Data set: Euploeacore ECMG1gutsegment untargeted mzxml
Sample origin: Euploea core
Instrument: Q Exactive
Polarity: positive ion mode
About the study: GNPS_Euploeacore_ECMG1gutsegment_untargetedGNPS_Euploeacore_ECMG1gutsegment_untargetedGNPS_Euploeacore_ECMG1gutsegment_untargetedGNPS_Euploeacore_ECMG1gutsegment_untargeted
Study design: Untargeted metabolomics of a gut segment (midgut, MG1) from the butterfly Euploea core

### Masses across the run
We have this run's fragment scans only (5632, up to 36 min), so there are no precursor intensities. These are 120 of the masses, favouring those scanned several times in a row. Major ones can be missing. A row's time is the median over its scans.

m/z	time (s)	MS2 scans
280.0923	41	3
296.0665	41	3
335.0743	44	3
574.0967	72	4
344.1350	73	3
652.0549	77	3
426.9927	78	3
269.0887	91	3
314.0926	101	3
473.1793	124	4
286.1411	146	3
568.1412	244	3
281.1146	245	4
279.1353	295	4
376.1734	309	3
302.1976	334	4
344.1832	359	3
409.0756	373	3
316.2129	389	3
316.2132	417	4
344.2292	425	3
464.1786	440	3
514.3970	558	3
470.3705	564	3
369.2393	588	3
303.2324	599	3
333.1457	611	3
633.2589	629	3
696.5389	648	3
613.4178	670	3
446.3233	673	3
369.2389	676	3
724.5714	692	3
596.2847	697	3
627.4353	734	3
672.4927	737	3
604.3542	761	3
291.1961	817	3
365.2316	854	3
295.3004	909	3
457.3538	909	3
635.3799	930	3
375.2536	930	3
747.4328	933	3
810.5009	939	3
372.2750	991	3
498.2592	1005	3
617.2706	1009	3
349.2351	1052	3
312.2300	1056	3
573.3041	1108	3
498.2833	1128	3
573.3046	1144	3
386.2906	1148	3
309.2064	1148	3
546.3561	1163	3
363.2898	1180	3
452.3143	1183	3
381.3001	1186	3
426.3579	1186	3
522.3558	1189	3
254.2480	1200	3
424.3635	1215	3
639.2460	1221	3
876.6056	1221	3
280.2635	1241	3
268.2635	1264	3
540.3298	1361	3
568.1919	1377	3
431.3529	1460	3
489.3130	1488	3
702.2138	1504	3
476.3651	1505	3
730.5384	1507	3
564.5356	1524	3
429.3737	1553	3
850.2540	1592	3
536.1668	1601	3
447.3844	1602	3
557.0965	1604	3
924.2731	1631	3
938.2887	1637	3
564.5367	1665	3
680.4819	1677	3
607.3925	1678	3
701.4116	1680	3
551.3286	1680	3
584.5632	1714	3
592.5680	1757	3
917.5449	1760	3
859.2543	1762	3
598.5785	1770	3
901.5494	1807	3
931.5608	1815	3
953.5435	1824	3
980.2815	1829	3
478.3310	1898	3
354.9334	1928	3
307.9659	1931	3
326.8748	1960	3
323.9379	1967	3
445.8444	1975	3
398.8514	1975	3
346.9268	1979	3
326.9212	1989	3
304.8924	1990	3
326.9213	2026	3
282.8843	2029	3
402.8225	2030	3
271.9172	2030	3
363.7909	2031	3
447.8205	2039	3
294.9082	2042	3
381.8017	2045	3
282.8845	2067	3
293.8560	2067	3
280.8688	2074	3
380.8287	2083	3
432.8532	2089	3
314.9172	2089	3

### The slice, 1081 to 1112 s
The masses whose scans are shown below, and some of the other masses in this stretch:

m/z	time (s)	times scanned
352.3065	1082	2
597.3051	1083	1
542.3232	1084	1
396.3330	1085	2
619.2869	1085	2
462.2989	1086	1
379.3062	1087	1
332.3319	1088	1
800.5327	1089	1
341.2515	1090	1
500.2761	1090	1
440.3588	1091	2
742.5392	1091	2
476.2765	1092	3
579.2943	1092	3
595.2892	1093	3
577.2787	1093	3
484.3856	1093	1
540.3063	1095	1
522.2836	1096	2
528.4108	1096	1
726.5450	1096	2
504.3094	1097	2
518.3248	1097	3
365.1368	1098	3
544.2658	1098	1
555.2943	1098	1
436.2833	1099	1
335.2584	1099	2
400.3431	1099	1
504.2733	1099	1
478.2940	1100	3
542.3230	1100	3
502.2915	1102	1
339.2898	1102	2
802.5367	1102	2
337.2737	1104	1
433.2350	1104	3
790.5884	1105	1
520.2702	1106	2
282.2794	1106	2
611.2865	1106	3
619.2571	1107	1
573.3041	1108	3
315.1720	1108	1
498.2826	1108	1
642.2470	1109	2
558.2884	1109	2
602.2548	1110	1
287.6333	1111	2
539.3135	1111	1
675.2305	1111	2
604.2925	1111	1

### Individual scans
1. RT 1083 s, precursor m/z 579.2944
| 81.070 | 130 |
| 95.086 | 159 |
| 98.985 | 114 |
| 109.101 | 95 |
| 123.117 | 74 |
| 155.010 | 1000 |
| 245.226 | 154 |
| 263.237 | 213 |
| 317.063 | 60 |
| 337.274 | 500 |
Ion formula probably C27H48O11P+.
Assigned peaks: 81.070 C6H9+ | 95.086 C7H11+ | 98.985 H4O4P+ | 109.101 C8H13+ | 123.117 C9H15+ | 155.010 C3H8O5P+ | 245.226 C18H29+ | 263.237 C18H31O+ | 317.063 C9H18O10P+ | 337.274 C21H37O3+

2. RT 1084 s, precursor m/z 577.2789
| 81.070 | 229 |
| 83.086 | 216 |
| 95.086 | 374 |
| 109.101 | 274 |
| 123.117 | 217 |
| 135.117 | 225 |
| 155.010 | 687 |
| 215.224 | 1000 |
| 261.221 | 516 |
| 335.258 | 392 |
Ion formula probably C27H46O11P+.
Assigned peaks: 81.070 C6H9+ | 83.086 C6H11+ | 95.086 C7H11+ | 109.101 C8H13+ | 123.117 C9H15+ | 135.117 C10H15+ | 155.010 C3H8O5P+ | 261.221 C18H29O+ | 335.258 C21H35O3+

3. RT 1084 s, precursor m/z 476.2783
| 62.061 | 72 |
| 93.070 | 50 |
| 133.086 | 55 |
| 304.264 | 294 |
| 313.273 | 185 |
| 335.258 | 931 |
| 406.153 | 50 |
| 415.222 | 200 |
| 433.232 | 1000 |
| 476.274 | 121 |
Ion formula probably C23H43NO7P+. Class: Glycerophospholipids.
Assigned peaks: 62.061 C2H8NO+ | 93.070 C7H9+ | 133.086 C6H13O3+ | 304.264 C20H34NO+ (loss of C3H9O6P) | 313.273 C19H37O3+ (loss of C4H6NO4P) | 335.258 C21H35O3+ (loss of C2H8NO4P) | 476.274 precursor

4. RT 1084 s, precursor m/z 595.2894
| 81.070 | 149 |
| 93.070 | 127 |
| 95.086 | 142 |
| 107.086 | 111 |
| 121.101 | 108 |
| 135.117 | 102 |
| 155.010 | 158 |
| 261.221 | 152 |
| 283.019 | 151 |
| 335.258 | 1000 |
Tentatively the lipid LPI 18:3 (C27H47O12P, [M+H]+).
Assigned peaks: 81.070 C6H9+ | 93.070 C7H9+ | 95.086 C7H11+ | 107.086 C8H11+ | 121.101 C9H13+ | 135.117 C10H15+ | 155.010 C3H8O5P+ | 261.221 C18H29O+ | 335.258 C21H35O3+

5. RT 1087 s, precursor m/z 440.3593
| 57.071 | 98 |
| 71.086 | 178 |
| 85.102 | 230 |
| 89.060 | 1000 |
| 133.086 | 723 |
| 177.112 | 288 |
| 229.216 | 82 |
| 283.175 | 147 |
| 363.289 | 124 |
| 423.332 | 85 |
Tentatively CCCCCCCCCCOCCOCCOCCOCCOCCOCCO or a related isomer (C22H46O7, [M+NH4]+).
Assigned peaks: 57.071 C4H9+ | 71.086 C5H11+ | 85.102 C6H13+ | 89.060 C4H9O2+ | 133.086 C6H13O3+ | 177.112 C8H17O4+ | 229.216 C14H29O2+ | 283.175 C12H27O7+ (loss of C10H23N) | 423.332 C22H47O7+ (loss of NH3)

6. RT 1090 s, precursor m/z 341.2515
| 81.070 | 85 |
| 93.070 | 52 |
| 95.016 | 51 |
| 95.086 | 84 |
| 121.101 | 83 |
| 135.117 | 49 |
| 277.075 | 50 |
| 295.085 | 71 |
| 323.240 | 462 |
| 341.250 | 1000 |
Ion formula probably C20H37O2S+.
Assigned peaks: 81.070 C6H9+ | 93.070 C7H9+ | 95.016 C2H7O2S+ | 95.086 C7H11+ | 121.101 C9H13+ | 135.117 C10H15+ | 323.240 C20H35OS+ (loss of H2O) | 341.250 precursor
Chance of each structure for C20H36O2S [M+H]+: 10-(3-octylthiiran-2-yl)dec-8-enoic acid, CCCCCCCCC1SC1CC=CCCCCCCC(=O)O (8%) | 2-(2-sulfanylethyl)octadeca-9,12-dienoic acid, CCCCCC=CCC=CCCCCCCC(CCS)C(=O)O (7%) | none of these (85%)

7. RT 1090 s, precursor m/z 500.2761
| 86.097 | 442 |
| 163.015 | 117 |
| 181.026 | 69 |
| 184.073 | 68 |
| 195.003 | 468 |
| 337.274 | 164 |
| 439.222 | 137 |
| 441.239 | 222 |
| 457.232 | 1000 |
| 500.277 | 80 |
Likely the lipid LPE 18:2 (C23H44NO7P, [M+Na]+).
Assigned peaks: 86.097 C5H12N+ | 195.003 C3H9NaO6P+ | 439.222 C21H37NaO6P+ (loss of C2H7NO) | 457.232 C21H39NaO7P+ (loss of C2H5N) | 500.277 precursor

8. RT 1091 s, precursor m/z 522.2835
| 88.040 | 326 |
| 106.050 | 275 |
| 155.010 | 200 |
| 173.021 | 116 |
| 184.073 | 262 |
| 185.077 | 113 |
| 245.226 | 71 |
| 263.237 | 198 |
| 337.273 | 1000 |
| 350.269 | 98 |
Likely the lipid LPS 18:2 (C24H44NO9P, [M+H]+). Another ion of the same compound would help confirm this.
Assigned peaks: 88.040 C3H6NO2+ | 106.050 C3H8NO3+ | 155.010 C3H8O5P+ | 173.021 C3H10O6P+ | 184.073 C5H15NO4P+ | 245.226 C18H29+ | 263.237 C18H31O+ | 337.273 C21H37O3+ (loss of C3H8NO6P) | 350.269 C21H36NO3+ (loss of C3H9O6P)

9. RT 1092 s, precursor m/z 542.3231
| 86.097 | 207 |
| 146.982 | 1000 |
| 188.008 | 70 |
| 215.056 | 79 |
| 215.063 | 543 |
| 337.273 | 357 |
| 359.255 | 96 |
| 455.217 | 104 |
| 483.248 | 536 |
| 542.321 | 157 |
Likely formula C26H50NO7P ([M+Na]+, ion C26H50NNaO7P+).
Assigned peaks: 86.097 C5H12N+ | 146.982 C2H5NaO4P+ | 188.008 C4H8NNaO4P+ | 359.255 C21H36NaO3+ (loss of C5H14NO4P) | 455.217 C21H37NaO7P+ (loss of C5H13N) | 483.248 C23H41NaO7P+ (loss of C3H9N) | 542.321 precursor

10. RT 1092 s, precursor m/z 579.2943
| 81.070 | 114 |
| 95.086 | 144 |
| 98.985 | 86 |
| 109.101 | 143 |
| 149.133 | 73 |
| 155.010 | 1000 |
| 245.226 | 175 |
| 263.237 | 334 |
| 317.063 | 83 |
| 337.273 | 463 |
Ion formula probably C27H48O11P+.
Assigned peaks: 81.070 C6H9+ | 95.086 C7H11+ | 98.985 H4O4P+ | 109.101 C8H13+ | 149.133 C11H17+ | 155.010 C3H8O5P+ | 245.226 C18H29+ | 263.237 C18H31O+ | 317.063 C9H18O10P+ | 337.273 C21H37O3+

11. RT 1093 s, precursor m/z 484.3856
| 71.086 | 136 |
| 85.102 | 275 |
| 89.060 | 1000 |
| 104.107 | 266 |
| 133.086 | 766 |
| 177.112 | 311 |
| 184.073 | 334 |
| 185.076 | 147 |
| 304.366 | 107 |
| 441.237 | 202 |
By mass alone: 104.107 C5H14NO+, 89.060 C4H9O2+, 85.102 C6H13+, 71.086 C5H11+. Commonly read as 104.107 (choline), 89.060 (polyethylene glycol unit), though other structures fit.

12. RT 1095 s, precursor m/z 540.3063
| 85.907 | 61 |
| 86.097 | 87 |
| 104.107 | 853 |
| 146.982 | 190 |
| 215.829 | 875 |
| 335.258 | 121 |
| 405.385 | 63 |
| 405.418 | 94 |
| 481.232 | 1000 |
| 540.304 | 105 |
Tentatively the lipid LPC 18:3 (C26H48NO7P, [M+Na]+).
Assigned peaks: 86.097 C5H12N+ | 104.107 C5H14NO+ | 146.982 C2H5NaO4P+ | 481.232 C23H39NaO7P+ (loss of C3H9N) | 540.304 precursor

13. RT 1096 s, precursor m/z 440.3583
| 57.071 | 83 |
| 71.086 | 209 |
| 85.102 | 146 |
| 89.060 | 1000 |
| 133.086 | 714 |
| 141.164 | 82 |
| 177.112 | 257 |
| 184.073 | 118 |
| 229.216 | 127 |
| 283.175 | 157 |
Tentatively CCCCCCCCCCOCCOCCOCCOCCOCCOCCO or a related isomer (C22H46O7, [M+NH4]+).
Assigned peaks: 57.071 C4H9+ | 71.086 C5H11+ | 85.102 C6H13+ | 89.060 C4H9O2+ | 133.086 C6H13O3+ | 141.164 C10H21+ | 177.112 C8H17O4+ | 229.216 C14H29O2+ | 283.175 C12H27O7+ (loss of C10H23N)

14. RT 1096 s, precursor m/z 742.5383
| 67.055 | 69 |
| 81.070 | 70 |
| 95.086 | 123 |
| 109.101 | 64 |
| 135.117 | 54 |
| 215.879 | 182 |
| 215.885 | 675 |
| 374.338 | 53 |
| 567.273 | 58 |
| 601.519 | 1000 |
The ion is C41H77NO8P+.
Assigned peaks: 67.055 C5H7+ | 81.070 C6H9+ | 95.086 C7H11+ | 109.101 C8H13+ | 135.117 C10H15+ | 601.519 C39H69O4+ (loss of C2H8NO4P)

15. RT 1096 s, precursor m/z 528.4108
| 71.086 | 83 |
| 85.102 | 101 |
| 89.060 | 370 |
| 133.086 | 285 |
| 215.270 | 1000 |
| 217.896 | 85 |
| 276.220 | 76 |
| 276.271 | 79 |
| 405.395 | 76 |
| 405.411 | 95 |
Likely formula C26H54O9 ([M+NH4]+, ion C26H58NO9+). Some main peaks are unassigned, so the spectrum may be mixed.

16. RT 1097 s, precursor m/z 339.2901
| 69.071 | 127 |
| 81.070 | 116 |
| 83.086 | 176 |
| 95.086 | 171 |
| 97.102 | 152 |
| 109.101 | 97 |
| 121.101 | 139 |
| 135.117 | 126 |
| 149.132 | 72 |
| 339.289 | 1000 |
Likely formula C21H40O4 ([M+H-H2O]+, ion C21H39O3+).
Assigned peaks: 69.071 C5H9+ | 81.070 C6H9+ | 83.086 C6H11+ | 95.086 C7H11+ | 97.102 C7H13+ | 109.101 C8H13+ | 121.101 C9H13+ | 135.117 C10H15+ | 149.132 C11H17+ (loss of C10H22O3) | 339.289 precursor

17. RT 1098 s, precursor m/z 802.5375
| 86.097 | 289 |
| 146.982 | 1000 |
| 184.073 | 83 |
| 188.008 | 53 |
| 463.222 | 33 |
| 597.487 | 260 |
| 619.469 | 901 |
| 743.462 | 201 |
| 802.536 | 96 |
Likely formula C44H78NO8P ([M+Na]+, ion C44H78NNaO8P+).
Assigned peaks: 86.097 C5H12N+ | 146.982 C2H5NaO4P+ | 188.008 C4H8NNaO4P+ | 743.462 C41H69NaO8P+ (loss of C3H9N) | 802.536 precursor

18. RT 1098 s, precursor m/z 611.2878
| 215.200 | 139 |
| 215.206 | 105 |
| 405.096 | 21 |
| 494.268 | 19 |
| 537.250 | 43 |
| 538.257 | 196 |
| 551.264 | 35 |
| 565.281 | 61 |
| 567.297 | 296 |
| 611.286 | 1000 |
Ion formula probably C35H39N4O6+. Class: Tetrapyrroles and derivatives.
Assigned peaks: 537.250 C32H33N4O4+ (loss of C3H6O2) | 538.257 C34H36NO5+ (loss of CH3N3O) | 551.264 C33H35N4O4+ (loss of C2H4O2) | 565.281 C34H37N4O4+ (loss of CH2O2) | 567.297 C34H39N4O4+ (loss of CO2) | 611.286 precursor
Chance of each structure for C35H38N4O6 [M+H]+: C=CC1=C(C)C(C=c2[nH]c(=Cc3[nH]c(C=C4NC(=O)C(C)=C4C=C)c(C)c3CCC(=O)OC)c(CCC(=O)OC)c2C)=NC1=O (22%) | C=Cc1c(C)c2cc3nc(c(CC(=O)O)c4[nH]c(c(C)c5nc(cc1[nH]2)C(C)=C5CC)c(C)c4C(=O)O)C(CCC(=O)O)C3C (5%) | C=CC1=C(C)c2cc3nc(c(CC(=O)O)c4[nH]c(cc5[nH]c(cc1n2)c(C)c5CC)c(C)c4C(=O)O)C(CCC(=O)O)C3CC (4%) | C=Cc1c(C)c2cc3nc(c(CC(=O)OC)c4nc(cc5[nH]c(cc1[nH]2)c(C)c5CC)C(C)=C4C(=O)O)C(CCC(=O)O)C3C (4%) | none of these (65%)

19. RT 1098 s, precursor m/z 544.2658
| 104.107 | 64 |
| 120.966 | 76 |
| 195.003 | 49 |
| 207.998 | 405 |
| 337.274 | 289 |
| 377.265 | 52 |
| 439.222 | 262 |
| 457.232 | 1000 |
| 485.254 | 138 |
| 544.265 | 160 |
Likely the lipid LPS 18:2 (C24H44NO9P, [M+Na]+).
Assigned peaks: 104.107 C5H14NO+ | 195.003 C3H9NaO6P+ | 207.998 C3H8NNaO6P+ | 337.274 C21H37O3+ | 377.265 C21H38NaO4+ (loss of C3H6NO5P) | 439.222 C21H37NaO6P+ (loss of C3H7NO3) | 457.232 C21H39NaO7P+ (loss of C3H5NO2) | 544.265 precursor

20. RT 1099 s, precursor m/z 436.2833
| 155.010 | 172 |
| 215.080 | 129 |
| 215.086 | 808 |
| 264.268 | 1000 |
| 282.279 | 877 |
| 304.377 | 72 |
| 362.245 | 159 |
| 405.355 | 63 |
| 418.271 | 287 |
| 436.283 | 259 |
The ion is C21H43NO6P+.
Assigned peaks: 155.010 C3H8O5P+ | 264.268 C18H34N+ (loss of C3H9O6P) | 282.279 C18H36NO+ (loss of C3H7O5P) | 362.245 C18H37NO4P+ (loss of C3H6O2) | 418.271 C21H41NO5P+ (loss of H2O) | 436.283 precursor

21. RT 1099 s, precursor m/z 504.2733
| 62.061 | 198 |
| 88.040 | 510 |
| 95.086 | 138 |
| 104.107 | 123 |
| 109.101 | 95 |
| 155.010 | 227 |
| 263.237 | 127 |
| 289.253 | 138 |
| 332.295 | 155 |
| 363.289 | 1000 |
By mass alone: 109.101 C8H13+, 104.107 C5H14NO+, 95.086 C7H11+, 88.040 C3H6NO2+, 62.061 C2H8NO+.

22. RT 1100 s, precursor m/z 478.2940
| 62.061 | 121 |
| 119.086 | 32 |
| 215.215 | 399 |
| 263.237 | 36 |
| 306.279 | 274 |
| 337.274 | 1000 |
LPE 18:2, C23H44NO7P, [M+H]+; lysophosphatidylethanolamine by its class-specific fragments.
Assigned peaks: 62.061 C2H8NO+ | 306.279 C20H36NO+ (loss of C3H9O6P) | 337.274 C21H37O3+ (loss of C2H8NO4P)

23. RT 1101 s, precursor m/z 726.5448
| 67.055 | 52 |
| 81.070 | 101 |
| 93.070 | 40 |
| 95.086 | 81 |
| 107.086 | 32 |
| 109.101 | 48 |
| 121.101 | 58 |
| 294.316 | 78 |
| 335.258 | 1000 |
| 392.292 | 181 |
The ion is C41H77NO7P+.
Assigned peaks: 67.055 C5H7+ | 81.070 C6H9+ | 93.070 C7H9+ | 95.086 C7H11+ | 109.101 C8H13+ | 121.101 C9H13+ | 294.316 C20H40N+ | 335.258 C21H35O3+ | 392.292 C20H43NO4P+

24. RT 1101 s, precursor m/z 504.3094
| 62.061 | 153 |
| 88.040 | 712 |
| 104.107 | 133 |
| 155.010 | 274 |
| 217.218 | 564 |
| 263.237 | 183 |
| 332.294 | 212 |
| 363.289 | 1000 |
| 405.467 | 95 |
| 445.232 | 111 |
Level 3: LPE 20:3 | C25H46NO7P | [M+H]+. Double-bond position and branching are not determined.
Assigned peaks: 62.061 C2H8NO+ | 88.040 C3H6NO2+ | 155.010 C3H8O5P+ | 263.237 C18H31O+ | 332.294 C22H38NO+ (loss of C3H9O6P) | 363.289 C23H39O3+ (loss of C2H8NO4P)

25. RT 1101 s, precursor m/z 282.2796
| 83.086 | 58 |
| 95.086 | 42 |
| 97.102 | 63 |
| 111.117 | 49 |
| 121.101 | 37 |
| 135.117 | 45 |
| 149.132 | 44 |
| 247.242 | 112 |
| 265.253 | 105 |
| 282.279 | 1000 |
The ion is C18H36NO+.
Assigned peaks: 83.086 C6H11+ (loss of C12H25NO) | 95.086 C7H11+ (loss of C11H25NO) | 97.102 C7H13+ (loss of C11H23NO) | 111.117 C8H15+ (loss of C10H21NO) | 121.101 C9H13+ | 135.117 C10H15+ | 149.132 C11H17+ | 247.242 C18H31+ (loss of H2O + NH3) | 265.253 C18H33O+ (loss of NH3) | 282.279 precursor

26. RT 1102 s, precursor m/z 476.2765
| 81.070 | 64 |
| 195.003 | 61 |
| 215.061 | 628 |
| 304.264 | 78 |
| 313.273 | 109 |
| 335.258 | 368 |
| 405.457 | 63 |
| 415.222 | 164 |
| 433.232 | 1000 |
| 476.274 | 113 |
Likely the lipid LPE 16:0 (C21H44NO7P, [M+Na]+).
Assigned peaks: 81.070 C6H9+ | 195.003 C3H9NaO6P+ | 304.264 C20H34NO+ | 313.273 C19H37O3+ (loss of C2H7NNaO4P) | 335.258 C19H36NaO3+ (loss of C2H8NO4P) | 415.222 C19H37NaO6P+ (loss of C2H7NO) | 433.232 C19H39NaO7P+ (loss of C2H5N) | 476.274 precursor

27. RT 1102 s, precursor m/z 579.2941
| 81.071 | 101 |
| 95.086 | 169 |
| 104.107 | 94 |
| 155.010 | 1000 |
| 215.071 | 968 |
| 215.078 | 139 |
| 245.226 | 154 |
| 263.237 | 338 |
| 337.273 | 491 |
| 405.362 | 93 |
Tentatively the lipid LPI 18:2 (C27H49O12P, [M+H-H2O]+).
Assigned peaks: 81.071 C6H9+ | 95.086 C7H11+ | 155.010 C3H8O5P+ | 215.071 C13H11O3+ | 245.226 C18H29+ | 263.237 C18H31O+ | 337.273 C21H37O3+

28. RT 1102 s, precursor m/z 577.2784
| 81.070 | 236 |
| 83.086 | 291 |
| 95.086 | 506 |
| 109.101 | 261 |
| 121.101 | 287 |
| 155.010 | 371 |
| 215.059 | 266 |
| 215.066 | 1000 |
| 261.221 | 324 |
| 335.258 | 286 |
By mass alone: 121.101 C9H13+, 109.101 C8H13+, 95.086 C7H11+, 83.086 C6H11+, 81.070 C6H9+.

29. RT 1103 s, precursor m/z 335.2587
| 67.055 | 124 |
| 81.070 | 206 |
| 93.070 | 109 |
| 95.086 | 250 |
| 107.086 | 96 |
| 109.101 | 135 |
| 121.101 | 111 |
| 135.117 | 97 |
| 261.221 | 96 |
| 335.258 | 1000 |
The ion is C21H35O3+. Possibly formed in the source.
Assigned peaks: 67.055 C5H7+ | 81.070 C6H9+ | 93.070 C7H9+ | 95.086 C7H11+ | 107.086 C8H11+ | 109.101 C8H13+ | 121.101 C9H13+ | 135.117 C10H15+ | 261.221 C18H29O+ (loss of C3H6O2) | 335.258 precursor

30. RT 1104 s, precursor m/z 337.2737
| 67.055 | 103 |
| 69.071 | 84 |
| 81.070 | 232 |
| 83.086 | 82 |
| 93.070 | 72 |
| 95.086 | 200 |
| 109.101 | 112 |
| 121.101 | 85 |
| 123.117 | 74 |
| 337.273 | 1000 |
The ion is C21H37O3+. Possibly formed in the source.
Assigned peaks: 67.055 C5H7+ | 69.071 C5H9+ | 81.070 C6H9+ | 83.086 C6H11+ | 93.070 C7H9+ | 95.086 C7H11+ | 109.101 C8H13+ | 121.101 C9H13+ | 123.117 C9H15+ | 337.273 precursor

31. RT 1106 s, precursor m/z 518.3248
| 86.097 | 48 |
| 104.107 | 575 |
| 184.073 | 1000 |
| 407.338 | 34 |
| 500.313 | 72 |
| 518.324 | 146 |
Lipid: LPC 18:3 (C26H48NO7P, [M+H]+).
Assigned peaks: 86.097 C5H12N+ | 104.107 C5H14NO+ | 184.073 C5H15NO4P+ | 500.313 C26H47NO6P+ (loss of H2O) | 518.324 precursor

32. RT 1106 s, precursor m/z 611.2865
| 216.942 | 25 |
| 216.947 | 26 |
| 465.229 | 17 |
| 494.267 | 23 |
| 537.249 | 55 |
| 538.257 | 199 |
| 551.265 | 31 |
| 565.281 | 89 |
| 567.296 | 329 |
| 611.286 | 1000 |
Likely formula C35H38N4O6 ([M+H]+, ion C35H39N4O6+).
Assigned peaks: 465.229 C29H29N4O2+ (loss of C6H10O4) | 537.249 C32H33N4O4+ (loss of C3H6O2) | 538.257 C34H36NO5+ (loss of CH3N3O) | 551.265 C33H35N4O4+ (loss of C2H4O2) | 565.281 C34H37N4O4+ (loss of CH2O2) | 567.296 C34H39N4O4+ (loss of CO2) | 611.286 precursor
Chance of each structure for C35H38N4O6 [M+H]+: CCC1c2cc3[nH]c4c(c3C)C(=O)C(C(=O)O)c4c3nc(cc4[nH]c(cc(n2)C1C)c(C(C)=O)c4C)C(C)C3CCC(=O)OC (13%) | C=Cc1c(C)c2cc3nc(c(CC(=O)O)c4[nH]c(c(C)c5nc(cc1[nH]2)C(C)=C5CC)c(C)c4C(=O)O)C(CCC(=O)O)C3C (7%) | C=Cc1c(C)c2cc3nc(c(CC(=O)OC)c4nc(cc5[nH]c(cc1[nH]2)c(C)c5CC)C(C)=C4C(=O)O)C(CCC(=O)O)C3C (5%) | C=CC1=C(C)c2cc3nc(c(CC(=O)O)c4[nH]c(cc5[nH]c(cc1n2)c(C)c5CC)c(C)c4C(=O)O)C(CCC(=O)O)C3CC (4%) | CCC1=C(C)C2=NC1=CC1=NC(=C(CC(=O)O)C3=NC(=CC4=NC(=C2)C(CC)=C4C)C(C)C3CCC(=O)OC)C(C(=O)O)=C1C (in silico) (3%) | none of these (68%)

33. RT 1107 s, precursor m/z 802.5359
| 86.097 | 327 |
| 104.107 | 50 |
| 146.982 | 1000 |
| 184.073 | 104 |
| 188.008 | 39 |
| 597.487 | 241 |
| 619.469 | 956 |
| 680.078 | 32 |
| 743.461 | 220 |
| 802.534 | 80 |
Likely formula C44H78NO8P ([M+Na]+, ion C44H78NNaO8P+). Class: Glycerophospholipids.
Assigned peaks: 86.097 C5H12N+ | 104.107 C5H14NO+ | 146.982 C2H5NaO4P+ | 743.461 C41H69NaO8P+ (loss of C3H9N) | 802.534 precursor

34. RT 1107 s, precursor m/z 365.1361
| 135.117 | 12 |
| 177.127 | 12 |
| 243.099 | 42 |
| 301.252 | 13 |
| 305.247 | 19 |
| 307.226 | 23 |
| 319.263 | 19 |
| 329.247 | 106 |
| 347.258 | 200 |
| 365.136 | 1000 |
By mass alone: 135.117 C10H15+.

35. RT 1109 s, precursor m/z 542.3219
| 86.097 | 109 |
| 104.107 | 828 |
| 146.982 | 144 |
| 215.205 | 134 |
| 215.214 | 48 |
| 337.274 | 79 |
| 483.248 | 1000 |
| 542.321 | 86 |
Likely formula C26H50NO7P ([M+Na]+, ion C26H50NNaO7P+).
Assigned peaks: 86.097 C5H12N+ | 104.107 C5H14NO+ | 146.982 C2H5NaO4P+ | 337.274 C21H37O3+ | 483.248 C23H41NaO7P+ (loss of C3H9N) | 542.321 precursor

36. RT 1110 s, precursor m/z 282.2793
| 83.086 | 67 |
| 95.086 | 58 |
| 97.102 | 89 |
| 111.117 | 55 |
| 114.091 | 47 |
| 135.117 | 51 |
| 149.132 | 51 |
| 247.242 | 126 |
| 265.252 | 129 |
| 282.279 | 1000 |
Tentatively the lipid FA 18:1 amide (C18H35NO, [M+H]+).
Assigned peaks: 83.086 C6H11+ (loss of C12H25NO) | 95.086 C7H11+ (loss of C11H25NO) | 97.102 C7H13+ (loss of C11H23NO) | 111.117 C8H15+ (loss of C10H21NO) | 114.091 C6H12NO+ (loss of C12H24) | 135.117 C10H15+ | 149.132 C11H17+ | 247.242 C18H31+ (loss of H2O + NH3) | 265.252 C18H33O+ (loss of NH3) | 282.279 precursor

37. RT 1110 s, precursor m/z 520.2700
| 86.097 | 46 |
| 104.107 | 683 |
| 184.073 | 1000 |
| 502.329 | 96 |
Tentative formulas, best first: C31H38NO6+ 0.74. The first would be C31H37NO6 as [M+H]+. Assuming C31H38NO6+: fragment formulas: 104.107 C5H14NO+, 86.097 C5H12N+.

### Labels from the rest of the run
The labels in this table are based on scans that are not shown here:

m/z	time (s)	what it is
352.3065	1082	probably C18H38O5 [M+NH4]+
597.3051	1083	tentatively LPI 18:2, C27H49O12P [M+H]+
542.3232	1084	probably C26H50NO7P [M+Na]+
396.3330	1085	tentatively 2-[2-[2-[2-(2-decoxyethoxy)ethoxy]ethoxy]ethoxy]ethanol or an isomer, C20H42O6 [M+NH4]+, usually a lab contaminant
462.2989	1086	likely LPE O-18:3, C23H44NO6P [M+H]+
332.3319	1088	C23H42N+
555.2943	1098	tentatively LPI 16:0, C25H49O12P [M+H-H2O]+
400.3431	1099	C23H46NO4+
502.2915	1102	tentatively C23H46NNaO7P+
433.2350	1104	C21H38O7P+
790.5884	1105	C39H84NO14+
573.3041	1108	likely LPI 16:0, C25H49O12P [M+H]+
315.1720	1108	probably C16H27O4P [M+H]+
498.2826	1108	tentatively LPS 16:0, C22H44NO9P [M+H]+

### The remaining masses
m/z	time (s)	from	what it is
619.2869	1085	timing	probably [M+Na]+ of the molecule that gives 597.3051 (tentatively LPI 18:2)
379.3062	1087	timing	probably [M+H]+ of the molecule that gives 396.3330 (C20H42O6), usually a lab contaminant
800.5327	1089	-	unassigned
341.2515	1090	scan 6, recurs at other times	tentatively C20H37O2S+ (perhaps background, or a peak's tail)
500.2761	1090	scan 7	likely LPE 18:2, C23H44NO7P [M+Na]+
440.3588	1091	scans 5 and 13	tentatively CCCCCCCCCCOCCOCCOCCOCCOCCOCCO or an isomer, C22H46O7 [M+NH4]+, usually a lab contaminant
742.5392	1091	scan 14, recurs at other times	C41H77NO8P+ (perhaps background, or a peak's tail)
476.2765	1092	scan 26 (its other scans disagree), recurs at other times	likely LPE 16:0, C21H44NO7P [M+Na]+ (perhaps background, or a peak's tail)
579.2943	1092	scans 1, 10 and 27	tentatively LPI 18:2, C27H49O12P [M+H-H2O]+
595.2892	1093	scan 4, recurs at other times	tentatively LPI 18:3, C27H47O12P [M+H]+ (perhaps background, or a peak's tail)
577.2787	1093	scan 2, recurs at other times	tentatively C27H46O11P+ (perhaps background, or a peak's tail)
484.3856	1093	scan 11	unassigned
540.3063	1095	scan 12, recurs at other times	tentatively LPC 18:3, C26H48NO7P [M+Na]+ (perhaps background, or a peak's tail)
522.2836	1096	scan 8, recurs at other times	likely LPS 18:2, C24H44NO9P [M+H]+ (perhaps background, or a peak's tail)
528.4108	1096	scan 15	probably C26H54O9 [M+NH4]+ (the spectrum may be mixed)
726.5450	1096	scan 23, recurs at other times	C41H77NO7P+ (perhaps background, or a peak's tail)
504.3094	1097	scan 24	LPE 20:3, C25H46NO7P [M+H]+
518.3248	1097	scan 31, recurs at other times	LPC 18:3, C26H48NO7P [M+H]+ (perhaps background, or a peak's tail)
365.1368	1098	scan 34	unassigned
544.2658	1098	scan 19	likely LPS 18:2, C24H44NO9P [M+Na]+
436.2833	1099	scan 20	C21H43NO6P+
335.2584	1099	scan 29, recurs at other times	C21H35O3+ (perhaps background, or a peak's tail)
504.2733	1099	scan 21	unassigned
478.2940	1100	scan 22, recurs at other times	LPE 18:2, C23H44NO7P [M+H]+ (perhaps background, or a peak's tail)
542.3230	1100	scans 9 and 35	probably C26H50NO7P [M+Na]+
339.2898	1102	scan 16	probably C21H40O4 [M+H-H2O]+
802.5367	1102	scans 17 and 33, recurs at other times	probably C44H78NO8P [M+Na]+ (perhaps background, or a peak's tail)
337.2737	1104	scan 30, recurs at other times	C21H37O3+ (perhaps background, or a peak's tail)
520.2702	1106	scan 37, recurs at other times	unassigned (perhaps background, or a peak's tail)
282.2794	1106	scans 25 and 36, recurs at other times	tentatively FA 18:1 amide, C18H35NO [M+H]+, usually a lab contaminant (perhaps background, or a peak's tail)
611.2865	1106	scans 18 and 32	probably C35H38N4O6 [M+H]+
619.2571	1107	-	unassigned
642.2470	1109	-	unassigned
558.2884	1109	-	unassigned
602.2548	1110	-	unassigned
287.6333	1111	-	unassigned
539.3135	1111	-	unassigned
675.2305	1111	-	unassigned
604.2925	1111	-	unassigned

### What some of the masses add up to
- At 1083 s, 2 masses probably come from one molecule, tentatively LPI 18:2 (C27H49O12P): 597.3051 [M+H]+ and 619.2869 [M+Na]+.
- At 1085 s, 2 masses probably come from one molecule, tentatively 2-[2-[2-[2-(2-decoxyethoxy)ethoxy]ethoxy]ethoxy]ethanol or an isomer (C20H42O6), usually a lab contaminant: 396.3330 [M+NH4]+ and 379.3062 [M+H]+.